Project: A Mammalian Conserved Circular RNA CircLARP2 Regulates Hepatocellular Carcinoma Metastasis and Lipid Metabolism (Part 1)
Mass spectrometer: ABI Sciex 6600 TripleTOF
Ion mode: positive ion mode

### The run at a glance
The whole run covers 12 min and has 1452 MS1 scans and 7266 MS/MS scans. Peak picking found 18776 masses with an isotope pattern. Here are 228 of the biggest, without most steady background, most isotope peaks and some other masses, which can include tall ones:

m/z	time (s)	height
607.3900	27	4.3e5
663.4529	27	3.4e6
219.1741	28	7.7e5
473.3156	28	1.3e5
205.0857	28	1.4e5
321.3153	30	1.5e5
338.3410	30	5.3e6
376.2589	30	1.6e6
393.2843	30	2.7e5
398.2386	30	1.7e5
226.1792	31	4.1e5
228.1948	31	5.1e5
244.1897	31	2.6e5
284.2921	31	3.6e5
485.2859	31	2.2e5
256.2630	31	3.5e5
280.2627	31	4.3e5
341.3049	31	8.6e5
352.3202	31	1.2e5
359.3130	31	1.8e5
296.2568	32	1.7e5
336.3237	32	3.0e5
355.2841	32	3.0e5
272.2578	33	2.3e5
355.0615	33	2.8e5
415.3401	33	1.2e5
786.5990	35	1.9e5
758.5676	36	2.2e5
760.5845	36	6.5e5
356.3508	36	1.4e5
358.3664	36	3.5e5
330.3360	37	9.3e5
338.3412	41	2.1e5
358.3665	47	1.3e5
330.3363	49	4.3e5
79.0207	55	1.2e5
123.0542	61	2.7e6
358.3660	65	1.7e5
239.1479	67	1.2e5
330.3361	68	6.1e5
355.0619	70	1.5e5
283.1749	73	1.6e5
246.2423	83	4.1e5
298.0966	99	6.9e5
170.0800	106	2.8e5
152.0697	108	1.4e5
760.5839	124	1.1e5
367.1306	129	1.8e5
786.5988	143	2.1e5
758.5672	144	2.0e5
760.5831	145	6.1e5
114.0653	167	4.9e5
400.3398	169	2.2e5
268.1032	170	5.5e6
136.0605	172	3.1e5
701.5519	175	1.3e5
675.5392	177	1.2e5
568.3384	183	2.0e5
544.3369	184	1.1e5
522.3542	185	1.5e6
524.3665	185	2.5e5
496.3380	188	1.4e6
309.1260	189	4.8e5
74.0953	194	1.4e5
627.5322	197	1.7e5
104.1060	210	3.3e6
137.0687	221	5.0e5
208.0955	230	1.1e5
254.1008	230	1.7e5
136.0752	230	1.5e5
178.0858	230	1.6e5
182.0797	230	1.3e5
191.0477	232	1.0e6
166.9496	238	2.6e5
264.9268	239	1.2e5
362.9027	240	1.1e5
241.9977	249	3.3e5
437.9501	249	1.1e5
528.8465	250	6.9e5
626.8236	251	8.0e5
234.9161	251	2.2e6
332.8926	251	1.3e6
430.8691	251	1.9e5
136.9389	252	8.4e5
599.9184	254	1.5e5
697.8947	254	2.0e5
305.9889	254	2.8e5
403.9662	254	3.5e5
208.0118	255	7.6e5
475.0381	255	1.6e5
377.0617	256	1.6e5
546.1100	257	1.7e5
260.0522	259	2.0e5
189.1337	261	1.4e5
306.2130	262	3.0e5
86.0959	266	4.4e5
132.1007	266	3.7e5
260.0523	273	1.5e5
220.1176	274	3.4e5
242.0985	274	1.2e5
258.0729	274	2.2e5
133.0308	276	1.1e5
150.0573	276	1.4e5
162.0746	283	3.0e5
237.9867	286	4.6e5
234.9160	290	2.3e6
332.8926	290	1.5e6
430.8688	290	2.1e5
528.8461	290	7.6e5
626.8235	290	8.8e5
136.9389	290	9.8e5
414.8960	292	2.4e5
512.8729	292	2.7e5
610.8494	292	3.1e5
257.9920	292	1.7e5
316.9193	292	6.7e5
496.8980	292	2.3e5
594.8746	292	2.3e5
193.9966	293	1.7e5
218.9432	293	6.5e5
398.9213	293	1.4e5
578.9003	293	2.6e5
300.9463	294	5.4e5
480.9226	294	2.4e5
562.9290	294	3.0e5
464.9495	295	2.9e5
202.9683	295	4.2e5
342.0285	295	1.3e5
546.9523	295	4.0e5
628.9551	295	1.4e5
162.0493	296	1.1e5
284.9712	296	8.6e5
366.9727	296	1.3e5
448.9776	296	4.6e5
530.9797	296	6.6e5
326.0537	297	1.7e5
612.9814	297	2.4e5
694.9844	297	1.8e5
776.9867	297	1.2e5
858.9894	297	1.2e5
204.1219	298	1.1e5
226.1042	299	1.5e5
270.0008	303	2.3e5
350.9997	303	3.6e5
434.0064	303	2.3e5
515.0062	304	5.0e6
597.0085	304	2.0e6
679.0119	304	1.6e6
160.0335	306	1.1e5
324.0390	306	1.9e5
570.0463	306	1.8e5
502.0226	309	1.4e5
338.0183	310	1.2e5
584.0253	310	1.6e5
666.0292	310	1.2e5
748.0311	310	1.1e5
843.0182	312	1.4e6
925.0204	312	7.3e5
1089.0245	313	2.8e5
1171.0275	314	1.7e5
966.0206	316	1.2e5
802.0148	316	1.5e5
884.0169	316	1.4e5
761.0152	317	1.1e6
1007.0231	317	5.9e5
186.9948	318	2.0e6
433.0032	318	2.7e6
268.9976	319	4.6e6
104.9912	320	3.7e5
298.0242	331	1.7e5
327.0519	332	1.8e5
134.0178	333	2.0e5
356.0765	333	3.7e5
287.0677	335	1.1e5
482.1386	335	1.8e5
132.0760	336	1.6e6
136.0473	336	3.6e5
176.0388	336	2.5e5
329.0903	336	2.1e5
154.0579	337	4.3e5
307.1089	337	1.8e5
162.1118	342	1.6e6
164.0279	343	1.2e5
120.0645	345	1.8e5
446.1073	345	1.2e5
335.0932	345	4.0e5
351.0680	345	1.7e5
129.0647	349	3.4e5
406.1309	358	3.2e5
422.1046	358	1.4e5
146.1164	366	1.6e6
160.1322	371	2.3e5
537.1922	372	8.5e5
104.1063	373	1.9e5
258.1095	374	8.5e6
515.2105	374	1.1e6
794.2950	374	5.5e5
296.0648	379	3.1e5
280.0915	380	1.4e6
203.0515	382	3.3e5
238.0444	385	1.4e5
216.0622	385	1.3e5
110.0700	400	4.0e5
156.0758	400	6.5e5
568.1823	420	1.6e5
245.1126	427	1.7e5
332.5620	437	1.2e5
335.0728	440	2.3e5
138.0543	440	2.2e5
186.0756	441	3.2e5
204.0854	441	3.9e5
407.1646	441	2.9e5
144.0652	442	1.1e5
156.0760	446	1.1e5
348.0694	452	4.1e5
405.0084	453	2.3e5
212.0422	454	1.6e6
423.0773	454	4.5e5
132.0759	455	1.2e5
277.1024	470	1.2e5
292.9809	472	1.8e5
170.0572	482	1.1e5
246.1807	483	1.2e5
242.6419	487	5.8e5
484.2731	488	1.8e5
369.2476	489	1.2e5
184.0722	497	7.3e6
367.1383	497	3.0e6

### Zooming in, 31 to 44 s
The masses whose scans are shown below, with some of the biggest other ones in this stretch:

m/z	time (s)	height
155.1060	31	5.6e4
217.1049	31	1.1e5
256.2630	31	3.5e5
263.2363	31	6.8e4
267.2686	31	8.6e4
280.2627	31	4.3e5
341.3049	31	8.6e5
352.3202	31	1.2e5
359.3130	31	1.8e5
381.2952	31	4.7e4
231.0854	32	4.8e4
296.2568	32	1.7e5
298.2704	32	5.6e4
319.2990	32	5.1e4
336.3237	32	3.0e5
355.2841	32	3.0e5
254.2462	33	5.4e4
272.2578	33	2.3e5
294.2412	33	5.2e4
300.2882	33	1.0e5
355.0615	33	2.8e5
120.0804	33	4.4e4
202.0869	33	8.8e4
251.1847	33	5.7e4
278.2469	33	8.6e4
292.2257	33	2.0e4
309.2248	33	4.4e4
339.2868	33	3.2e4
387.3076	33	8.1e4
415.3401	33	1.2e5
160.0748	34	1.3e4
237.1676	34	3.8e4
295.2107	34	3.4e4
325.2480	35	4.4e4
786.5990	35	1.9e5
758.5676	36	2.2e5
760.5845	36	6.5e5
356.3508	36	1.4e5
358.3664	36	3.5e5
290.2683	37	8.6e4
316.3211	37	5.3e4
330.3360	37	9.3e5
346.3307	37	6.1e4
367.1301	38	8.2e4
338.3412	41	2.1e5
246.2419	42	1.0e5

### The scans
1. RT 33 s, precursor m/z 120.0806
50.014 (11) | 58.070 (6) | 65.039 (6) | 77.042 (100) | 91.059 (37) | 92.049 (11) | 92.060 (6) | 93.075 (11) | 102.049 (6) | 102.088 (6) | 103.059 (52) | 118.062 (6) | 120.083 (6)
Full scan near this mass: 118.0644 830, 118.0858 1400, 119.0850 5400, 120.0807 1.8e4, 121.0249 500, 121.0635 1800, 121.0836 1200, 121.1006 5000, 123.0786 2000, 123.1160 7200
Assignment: Composition C8H10N+; not identified further. A better scan would help confirm this. Some main peaks are unassigned, so the spectrum may be mixed.

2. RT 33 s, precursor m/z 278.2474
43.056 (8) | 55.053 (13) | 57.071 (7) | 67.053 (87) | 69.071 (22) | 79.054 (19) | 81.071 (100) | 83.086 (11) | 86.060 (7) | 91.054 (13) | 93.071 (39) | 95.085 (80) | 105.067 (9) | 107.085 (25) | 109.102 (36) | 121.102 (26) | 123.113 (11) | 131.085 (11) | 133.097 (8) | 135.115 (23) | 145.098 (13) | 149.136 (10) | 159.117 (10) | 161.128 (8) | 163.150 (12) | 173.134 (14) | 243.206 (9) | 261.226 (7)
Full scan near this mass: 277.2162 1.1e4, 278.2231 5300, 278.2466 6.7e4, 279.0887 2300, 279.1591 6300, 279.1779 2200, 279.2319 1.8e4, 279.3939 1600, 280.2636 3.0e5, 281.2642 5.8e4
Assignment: Composition C18H32NO+; not identified further. Estimated probability 0.98.
Assigned peaks:
135.115 C10H15+
131.085 C10H11+
121.102 C9H13+
109.102 C8H13+
107.085 C8H11+
95.085 C7H11+
93.071 C7H9+
91.054 C7H7+
86.060 C4H8NO+
83.086 C6H11+
81.071 C6H9+
79.054 C6H7+
69.071 C5H9+
57.071 C4H9+
55.053 C4H7+

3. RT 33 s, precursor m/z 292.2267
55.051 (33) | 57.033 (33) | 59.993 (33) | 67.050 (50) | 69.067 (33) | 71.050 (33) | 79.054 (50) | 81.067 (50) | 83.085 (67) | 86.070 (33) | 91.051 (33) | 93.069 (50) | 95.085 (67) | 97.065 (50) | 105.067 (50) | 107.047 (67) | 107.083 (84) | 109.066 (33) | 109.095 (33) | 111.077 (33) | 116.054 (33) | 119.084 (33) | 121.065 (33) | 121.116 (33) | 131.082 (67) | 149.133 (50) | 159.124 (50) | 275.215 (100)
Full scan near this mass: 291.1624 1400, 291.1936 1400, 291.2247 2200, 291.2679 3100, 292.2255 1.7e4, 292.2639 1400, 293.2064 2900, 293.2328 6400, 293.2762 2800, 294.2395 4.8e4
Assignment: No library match. Formula: undetermined. Fragments with one fitting formula: 149.133 C11H17+, 86.070 C3H8N3+, 83.085 C6H11+, 79.054 C6H7+, 71.050 C4H7O+, 57.033 C3H5O+.

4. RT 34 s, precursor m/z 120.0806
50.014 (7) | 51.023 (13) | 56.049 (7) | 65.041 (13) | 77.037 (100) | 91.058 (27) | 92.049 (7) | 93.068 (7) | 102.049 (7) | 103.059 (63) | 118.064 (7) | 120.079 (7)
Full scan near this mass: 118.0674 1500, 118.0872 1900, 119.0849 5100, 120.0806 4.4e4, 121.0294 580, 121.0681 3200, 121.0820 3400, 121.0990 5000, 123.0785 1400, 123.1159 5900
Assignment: Composition C8H10N+; not identified further. A better scan would help confirm this. Some main peaks are unassigned, so the spectrum may be mixed.

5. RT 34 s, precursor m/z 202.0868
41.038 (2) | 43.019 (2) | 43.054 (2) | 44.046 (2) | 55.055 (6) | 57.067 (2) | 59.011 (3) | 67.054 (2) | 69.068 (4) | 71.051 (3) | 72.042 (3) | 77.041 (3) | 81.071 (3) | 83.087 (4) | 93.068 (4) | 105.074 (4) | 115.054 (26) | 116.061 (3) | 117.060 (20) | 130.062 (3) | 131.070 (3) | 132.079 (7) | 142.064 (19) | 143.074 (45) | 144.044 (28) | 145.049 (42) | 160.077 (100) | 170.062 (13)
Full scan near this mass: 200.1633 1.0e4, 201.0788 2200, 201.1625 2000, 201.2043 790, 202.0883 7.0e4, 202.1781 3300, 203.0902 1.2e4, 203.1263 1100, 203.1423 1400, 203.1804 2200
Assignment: Ion formula probably C12H12NO2+. A better scan would help confirm this. Some main peaks are unassigned, so the spectrum may be mixed.

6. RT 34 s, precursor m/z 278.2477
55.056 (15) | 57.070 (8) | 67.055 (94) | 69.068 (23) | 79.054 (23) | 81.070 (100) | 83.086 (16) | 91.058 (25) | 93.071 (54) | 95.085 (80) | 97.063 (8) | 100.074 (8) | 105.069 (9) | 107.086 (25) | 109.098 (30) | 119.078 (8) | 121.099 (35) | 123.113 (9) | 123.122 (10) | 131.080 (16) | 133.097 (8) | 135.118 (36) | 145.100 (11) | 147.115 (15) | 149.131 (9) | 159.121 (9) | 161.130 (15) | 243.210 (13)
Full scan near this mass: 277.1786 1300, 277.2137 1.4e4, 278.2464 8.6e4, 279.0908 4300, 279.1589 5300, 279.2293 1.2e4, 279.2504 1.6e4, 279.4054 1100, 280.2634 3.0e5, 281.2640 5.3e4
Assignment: Composition C18H32NO+; not identified further. Estimated probability 0.98.
Assigned peaks:
243.210 C18H27+ (loss of H2O + NH3)
149.131 C11H17+
145.100 C11H13+
107.086 C8H11+
105.069 C8H9+
95.085 C7H11+
93.071 C7H9+
83.086 C6H11+
81.070 C6H9+
79.054 C6H7+
69.068 C5H9+
67.055 C5H7+
57.070 C4H9+

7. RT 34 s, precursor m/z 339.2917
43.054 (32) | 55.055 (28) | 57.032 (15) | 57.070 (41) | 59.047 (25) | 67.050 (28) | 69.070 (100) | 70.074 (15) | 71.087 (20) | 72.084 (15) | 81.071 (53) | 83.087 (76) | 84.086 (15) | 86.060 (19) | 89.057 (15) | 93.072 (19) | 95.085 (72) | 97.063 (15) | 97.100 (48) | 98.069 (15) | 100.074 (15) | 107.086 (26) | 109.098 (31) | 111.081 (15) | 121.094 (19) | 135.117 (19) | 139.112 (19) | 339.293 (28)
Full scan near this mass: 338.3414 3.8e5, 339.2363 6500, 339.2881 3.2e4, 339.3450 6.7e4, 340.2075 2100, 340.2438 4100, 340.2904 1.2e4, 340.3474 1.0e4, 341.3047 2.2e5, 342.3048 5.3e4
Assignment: Ion formula probably C21H39O3+. A better scan would help confirm this.

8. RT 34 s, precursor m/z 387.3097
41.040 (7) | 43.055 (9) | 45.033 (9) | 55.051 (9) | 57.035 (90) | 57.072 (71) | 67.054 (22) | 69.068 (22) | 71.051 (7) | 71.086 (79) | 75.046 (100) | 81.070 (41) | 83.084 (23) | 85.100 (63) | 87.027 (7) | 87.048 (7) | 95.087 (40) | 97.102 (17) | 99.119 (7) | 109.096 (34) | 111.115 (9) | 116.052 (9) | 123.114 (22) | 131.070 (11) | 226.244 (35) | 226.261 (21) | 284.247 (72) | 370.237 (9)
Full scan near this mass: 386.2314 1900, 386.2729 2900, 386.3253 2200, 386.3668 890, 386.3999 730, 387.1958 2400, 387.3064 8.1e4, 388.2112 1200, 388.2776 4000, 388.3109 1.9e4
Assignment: Ion formula probably C22H43O5+. The call may need more than this one scan. Estimated probability 0.67.
Assigned peaks:
131.070 C6H11O3+
97.102 C7H13+
95.087 C7H11+
85.100 C6H13+
81.070 C6H9+
71.086 C5H11+
69.068 C5H9+
67.054 C5H7+
57.035 C3H5O+
45.033 C2H5O+
43.055 C3H7+
41.040 C3H5+

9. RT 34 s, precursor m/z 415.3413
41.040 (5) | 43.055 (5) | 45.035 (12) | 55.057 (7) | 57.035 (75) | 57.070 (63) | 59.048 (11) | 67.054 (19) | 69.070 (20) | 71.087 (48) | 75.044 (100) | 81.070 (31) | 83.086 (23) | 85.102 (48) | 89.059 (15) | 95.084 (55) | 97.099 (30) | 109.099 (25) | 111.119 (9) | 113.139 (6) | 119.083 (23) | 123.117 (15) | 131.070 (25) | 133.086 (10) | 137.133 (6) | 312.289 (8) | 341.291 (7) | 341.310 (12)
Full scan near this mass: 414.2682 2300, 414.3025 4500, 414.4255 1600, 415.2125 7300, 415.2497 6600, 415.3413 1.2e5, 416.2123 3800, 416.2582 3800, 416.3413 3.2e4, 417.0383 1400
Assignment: C24H47O5+; most likely C24H46O5 as [M+H]+. No structure assigned. Estimated probability 0.80.
Candidates for C24H48O6 [M+H-H2O]+, with the chance of each:
3-(2,3-Dihydroxypropoxy)-2-hydroxypropyl stearate, CCCCCCCCCCCCCCCCCC(=O)OCC(O)COCC(O)CO (0.11)
[2-(2,3-dihydroxypropoxy)-3-hydroxypropyl] octadecanoate, CCCCCCCCCCCCCCCCCC(=O)OCC(CO)OCC(O)CO (0.03)
not listed (0.86)
Assigned peaks:
137.133 C10H17+
131.070 C6H11O3+
123.117 C9H15+
85.102 C6H13+
83.086 C6H11+
81.070 C6H9+
75.044 C3H7O2+
71.087 C5H11+
69.070 C5H9+
67.054 C5H7+
59.048 C3H7O+
57.070 C4H9+
57.035 C3H5O+
43.055 C3H7+
41.040 C3H5+

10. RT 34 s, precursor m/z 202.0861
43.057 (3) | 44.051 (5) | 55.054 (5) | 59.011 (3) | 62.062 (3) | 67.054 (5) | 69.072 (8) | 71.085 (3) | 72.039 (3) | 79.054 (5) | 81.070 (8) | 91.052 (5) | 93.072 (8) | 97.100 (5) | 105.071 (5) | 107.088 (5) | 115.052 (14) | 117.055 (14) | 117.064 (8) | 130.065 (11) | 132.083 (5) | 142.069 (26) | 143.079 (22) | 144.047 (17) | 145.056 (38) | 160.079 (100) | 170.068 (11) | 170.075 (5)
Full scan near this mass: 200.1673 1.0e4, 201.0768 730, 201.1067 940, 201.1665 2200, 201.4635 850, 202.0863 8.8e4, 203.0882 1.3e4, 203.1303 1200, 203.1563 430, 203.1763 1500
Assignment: Ion formula probably C12H12NO2+. A better scan would help confirm this. Some main peaks are unassigned, so the spectrum may be mixed.

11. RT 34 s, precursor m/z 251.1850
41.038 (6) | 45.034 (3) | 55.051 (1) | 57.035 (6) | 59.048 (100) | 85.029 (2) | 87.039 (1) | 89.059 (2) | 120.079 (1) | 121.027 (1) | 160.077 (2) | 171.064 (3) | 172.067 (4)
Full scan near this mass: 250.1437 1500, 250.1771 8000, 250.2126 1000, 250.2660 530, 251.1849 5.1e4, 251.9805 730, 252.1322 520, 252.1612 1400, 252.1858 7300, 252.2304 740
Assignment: Ion formula probably C12H27O5+. Estimated probability 0.74.
Candidates for C12H26O5 [M+H]+, with the chance of each:
Tetrapropylene glycol, CC(O)COC(C)COC(C)COC(C)CO (0.39)
CC(O)COC(C)COCC(C)OCC(C)O (0.04)
CCC(O)OC(C)COCC(C)OC(O)CC (0.03)
not listed (0.54)
Assigned peaks:
59.048 C3H7O+
57.035 C3H5O+
41.038 C3H5+

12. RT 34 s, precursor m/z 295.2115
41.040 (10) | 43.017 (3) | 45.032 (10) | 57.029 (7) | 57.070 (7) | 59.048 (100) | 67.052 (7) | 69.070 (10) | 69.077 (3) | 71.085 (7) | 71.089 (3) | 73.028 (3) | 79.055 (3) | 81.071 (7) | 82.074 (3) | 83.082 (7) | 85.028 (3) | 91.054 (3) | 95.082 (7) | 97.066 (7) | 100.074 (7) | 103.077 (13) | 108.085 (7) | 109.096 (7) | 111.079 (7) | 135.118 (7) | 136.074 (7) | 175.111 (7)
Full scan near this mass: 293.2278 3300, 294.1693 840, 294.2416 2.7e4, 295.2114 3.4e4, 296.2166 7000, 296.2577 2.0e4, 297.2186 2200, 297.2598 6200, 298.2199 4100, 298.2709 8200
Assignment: Ion formula probably C14H31O6+. Estimated probability 0.85.
Assigned peaks:
111.079 C7H11O+
97.066 C6H9O+
81.071 C6H9+
71.085 C5H11+
69.070 C5H9+
59.048 C3H7O+
57.070 C4H9+
45.032 C2H5O+
41.040 C3H5+

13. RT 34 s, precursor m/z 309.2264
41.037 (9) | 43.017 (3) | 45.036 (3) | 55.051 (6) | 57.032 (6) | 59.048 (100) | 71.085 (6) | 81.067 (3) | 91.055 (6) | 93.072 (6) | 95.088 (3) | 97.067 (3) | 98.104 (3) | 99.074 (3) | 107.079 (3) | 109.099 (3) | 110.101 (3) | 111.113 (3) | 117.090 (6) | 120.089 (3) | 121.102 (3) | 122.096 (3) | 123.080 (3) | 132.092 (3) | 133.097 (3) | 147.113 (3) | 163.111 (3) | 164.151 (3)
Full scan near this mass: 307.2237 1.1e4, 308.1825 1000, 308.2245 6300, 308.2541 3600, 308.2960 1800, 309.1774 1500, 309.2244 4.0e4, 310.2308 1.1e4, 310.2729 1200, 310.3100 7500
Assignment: C15H33O6+; most likely C15H32O6 as [M+H]+. No structure assigned. Estimated probability 0.92.
Candidates for C15H32O6 [M+H]+, with the chance of each:
PPG (5), CC(O)COC(C)COC(C)COC(C)COC(C)CO (0.28)
CC(O)COCC(C)OC(C)COCC(C)OC(C)CO (0.08)
CC(O)COC(C)COCC(C)OCC(C)OCC(C)O (0.04)
OCCCOCCCOCCCOCCCOCCCO (0.03)
not listed (0.57)
Assigned peaks:
117.090 C6H13O2+
91.055 C7H7+
71.085 C5H11+
59.048 C3H7O+
41.037 C3H5+

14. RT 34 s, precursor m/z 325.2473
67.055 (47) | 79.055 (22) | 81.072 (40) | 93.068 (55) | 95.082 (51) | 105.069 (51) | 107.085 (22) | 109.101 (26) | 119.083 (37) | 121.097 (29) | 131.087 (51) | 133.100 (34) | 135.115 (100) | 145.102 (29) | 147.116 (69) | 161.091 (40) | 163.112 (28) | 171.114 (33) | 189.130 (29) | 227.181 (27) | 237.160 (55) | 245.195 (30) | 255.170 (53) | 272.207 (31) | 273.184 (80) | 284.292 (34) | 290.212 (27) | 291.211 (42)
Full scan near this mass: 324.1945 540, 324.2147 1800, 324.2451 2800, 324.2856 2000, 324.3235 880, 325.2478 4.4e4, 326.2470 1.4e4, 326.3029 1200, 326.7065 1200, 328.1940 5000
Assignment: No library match. Formula: undetermined. Neutral losses: H2O + NH3 to 290.212. Fragments with one fitting formula: 161.091 C6H13N2O3+, 79.055 C6H7+, 67.055 C5H7+.

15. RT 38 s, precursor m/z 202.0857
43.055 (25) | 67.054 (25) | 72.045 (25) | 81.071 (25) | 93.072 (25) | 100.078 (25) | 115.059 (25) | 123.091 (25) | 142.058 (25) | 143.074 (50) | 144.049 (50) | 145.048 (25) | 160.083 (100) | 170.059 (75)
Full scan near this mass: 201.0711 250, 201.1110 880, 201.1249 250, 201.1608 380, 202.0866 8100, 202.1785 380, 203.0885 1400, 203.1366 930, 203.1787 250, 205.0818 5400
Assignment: Composition C12H12NO2+; not identified further. A better scan would help confirm this. Some main peaks are unassigned, so the spectrum may be mixed.

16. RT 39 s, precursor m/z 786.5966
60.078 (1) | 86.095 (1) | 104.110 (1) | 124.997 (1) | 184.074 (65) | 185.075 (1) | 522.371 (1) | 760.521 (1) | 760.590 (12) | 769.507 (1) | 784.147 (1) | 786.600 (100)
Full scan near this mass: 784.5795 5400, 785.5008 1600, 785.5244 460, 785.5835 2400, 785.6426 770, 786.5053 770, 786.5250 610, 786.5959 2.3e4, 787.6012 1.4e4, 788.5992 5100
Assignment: phosphatidylcholine; PC 36:2; C44H84NO8P; [M+H]+.
Assigned peaks:
786.600 precursor
760.590 C42H83NO8P+ (loss of C2H2)

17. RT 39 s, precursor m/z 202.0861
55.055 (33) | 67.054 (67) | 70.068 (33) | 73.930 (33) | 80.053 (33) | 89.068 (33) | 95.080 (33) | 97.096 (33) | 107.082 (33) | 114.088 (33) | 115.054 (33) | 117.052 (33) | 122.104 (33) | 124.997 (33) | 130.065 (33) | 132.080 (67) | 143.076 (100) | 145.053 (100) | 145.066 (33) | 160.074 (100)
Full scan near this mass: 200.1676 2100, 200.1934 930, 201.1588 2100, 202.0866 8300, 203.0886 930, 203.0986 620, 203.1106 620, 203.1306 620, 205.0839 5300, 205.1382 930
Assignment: Ion formula probably C12H12NO2+. A better scan would help confirm this. Some main peaks are unassigned, so the spectrum may be mixed.

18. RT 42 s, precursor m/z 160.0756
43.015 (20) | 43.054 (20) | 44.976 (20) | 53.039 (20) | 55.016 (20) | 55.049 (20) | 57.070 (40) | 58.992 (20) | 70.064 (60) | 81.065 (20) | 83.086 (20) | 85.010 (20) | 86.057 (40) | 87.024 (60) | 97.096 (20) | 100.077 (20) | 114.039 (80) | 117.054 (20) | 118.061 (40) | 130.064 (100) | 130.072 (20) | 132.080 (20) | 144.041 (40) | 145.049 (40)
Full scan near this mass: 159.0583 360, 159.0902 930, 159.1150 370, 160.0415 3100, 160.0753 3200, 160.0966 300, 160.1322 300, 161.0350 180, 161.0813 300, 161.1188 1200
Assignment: Elutes with scan 17, whose fragments include this mass, so it may be a piece formed before the scan. From this scan alone: Ion formula probably C10H10NO+. May be an in-source fragment. Some main peaks are unassigned, so the spectrum may be mixed. The spectrum may be mixed.

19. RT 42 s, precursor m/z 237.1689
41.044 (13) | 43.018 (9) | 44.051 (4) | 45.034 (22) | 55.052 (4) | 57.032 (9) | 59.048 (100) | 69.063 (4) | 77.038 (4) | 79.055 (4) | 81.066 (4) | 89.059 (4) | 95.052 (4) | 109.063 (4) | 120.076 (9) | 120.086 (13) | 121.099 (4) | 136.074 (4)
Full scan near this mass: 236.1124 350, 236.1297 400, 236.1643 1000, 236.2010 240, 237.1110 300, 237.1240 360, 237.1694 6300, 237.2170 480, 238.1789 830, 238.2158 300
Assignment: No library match. Tentative formulas, best first: C11H25O5+, score 0.52. Top candidate: [M+H]+ of C11H24O5. Assuming C11H25O5+: peaks explained: 89.059 C4H9O2+, 79.055 C6H7+, 77.038 C6H5+, 59.048 C3H7O+, 45.034 C2H5O+, 43.018 C2H3O+.

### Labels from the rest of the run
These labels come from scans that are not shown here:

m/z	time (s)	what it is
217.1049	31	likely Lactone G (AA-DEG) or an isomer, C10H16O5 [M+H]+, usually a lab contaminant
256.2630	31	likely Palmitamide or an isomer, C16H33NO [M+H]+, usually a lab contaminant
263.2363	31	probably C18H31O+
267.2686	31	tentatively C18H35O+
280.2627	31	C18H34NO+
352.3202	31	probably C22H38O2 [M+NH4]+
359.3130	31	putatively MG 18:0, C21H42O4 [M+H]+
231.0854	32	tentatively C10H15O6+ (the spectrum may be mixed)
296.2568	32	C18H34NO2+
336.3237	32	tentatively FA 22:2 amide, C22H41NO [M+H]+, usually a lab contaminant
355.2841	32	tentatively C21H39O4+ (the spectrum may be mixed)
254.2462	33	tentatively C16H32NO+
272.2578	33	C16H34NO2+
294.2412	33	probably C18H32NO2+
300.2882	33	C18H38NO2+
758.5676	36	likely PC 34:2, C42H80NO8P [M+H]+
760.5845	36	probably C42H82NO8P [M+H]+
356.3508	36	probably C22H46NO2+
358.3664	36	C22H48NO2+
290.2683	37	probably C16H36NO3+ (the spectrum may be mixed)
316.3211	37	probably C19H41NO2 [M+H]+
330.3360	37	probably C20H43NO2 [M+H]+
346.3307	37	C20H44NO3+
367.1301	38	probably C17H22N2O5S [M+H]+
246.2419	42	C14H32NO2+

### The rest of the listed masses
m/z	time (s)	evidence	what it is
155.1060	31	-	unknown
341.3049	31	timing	probably [M+H-H2O]+ of the molecule that gives 359.3130 (putatively MG 18:0)
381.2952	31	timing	probably [M+Na]+ of the molecule that gives 359.3130 (putatively MG 18:0)
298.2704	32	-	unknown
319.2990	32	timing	probably [M+H-NH3]+ of the molecule that gives 336.3237 (tentatively FA 22:2 amide), usually a lab contaminant
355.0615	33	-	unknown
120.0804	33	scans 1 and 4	probably C8H10N+ (the spectrum may be mixed)
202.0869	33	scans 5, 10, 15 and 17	tentatively C12H12NO2+ (the spectrum may be mixed)
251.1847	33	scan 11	tentatively C12H27O5+
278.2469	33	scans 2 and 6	C18H32NO+
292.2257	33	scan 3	unknown
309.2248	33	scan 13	probably C15H32O6 [M+H]+
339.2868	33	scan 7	tentatively C21H39O3+
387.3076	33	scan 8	tentatively C22H43O5+
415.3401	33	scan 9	probably C24H46O5 [M+H]+
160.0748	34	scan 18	tentatively C10H10NO+ (the spectrum may be mixed)
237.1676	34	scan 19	unknown
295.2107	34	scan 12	tentatively C14H31O6+
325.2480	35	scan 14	unknown
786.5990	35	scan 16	PC 36:2, C44H84NO8P [M+H]+
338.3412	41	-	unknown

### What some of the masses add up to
- At 31 s, 3 masses probably come from one molecule, putatively MG 18:0 (C21H42O4): 359.3130 [M+H]+, 381.2952 [M+Na]+ and 341.3049 [M+H-H2O]+.
- At 32 s, 2 masses probably come from one molecule, tentatively FA 22:2 amide (C22H41NO), usually a lab contaminant: 336.3237 [M+H]+ and 319.2990 [M+H-NH3]+.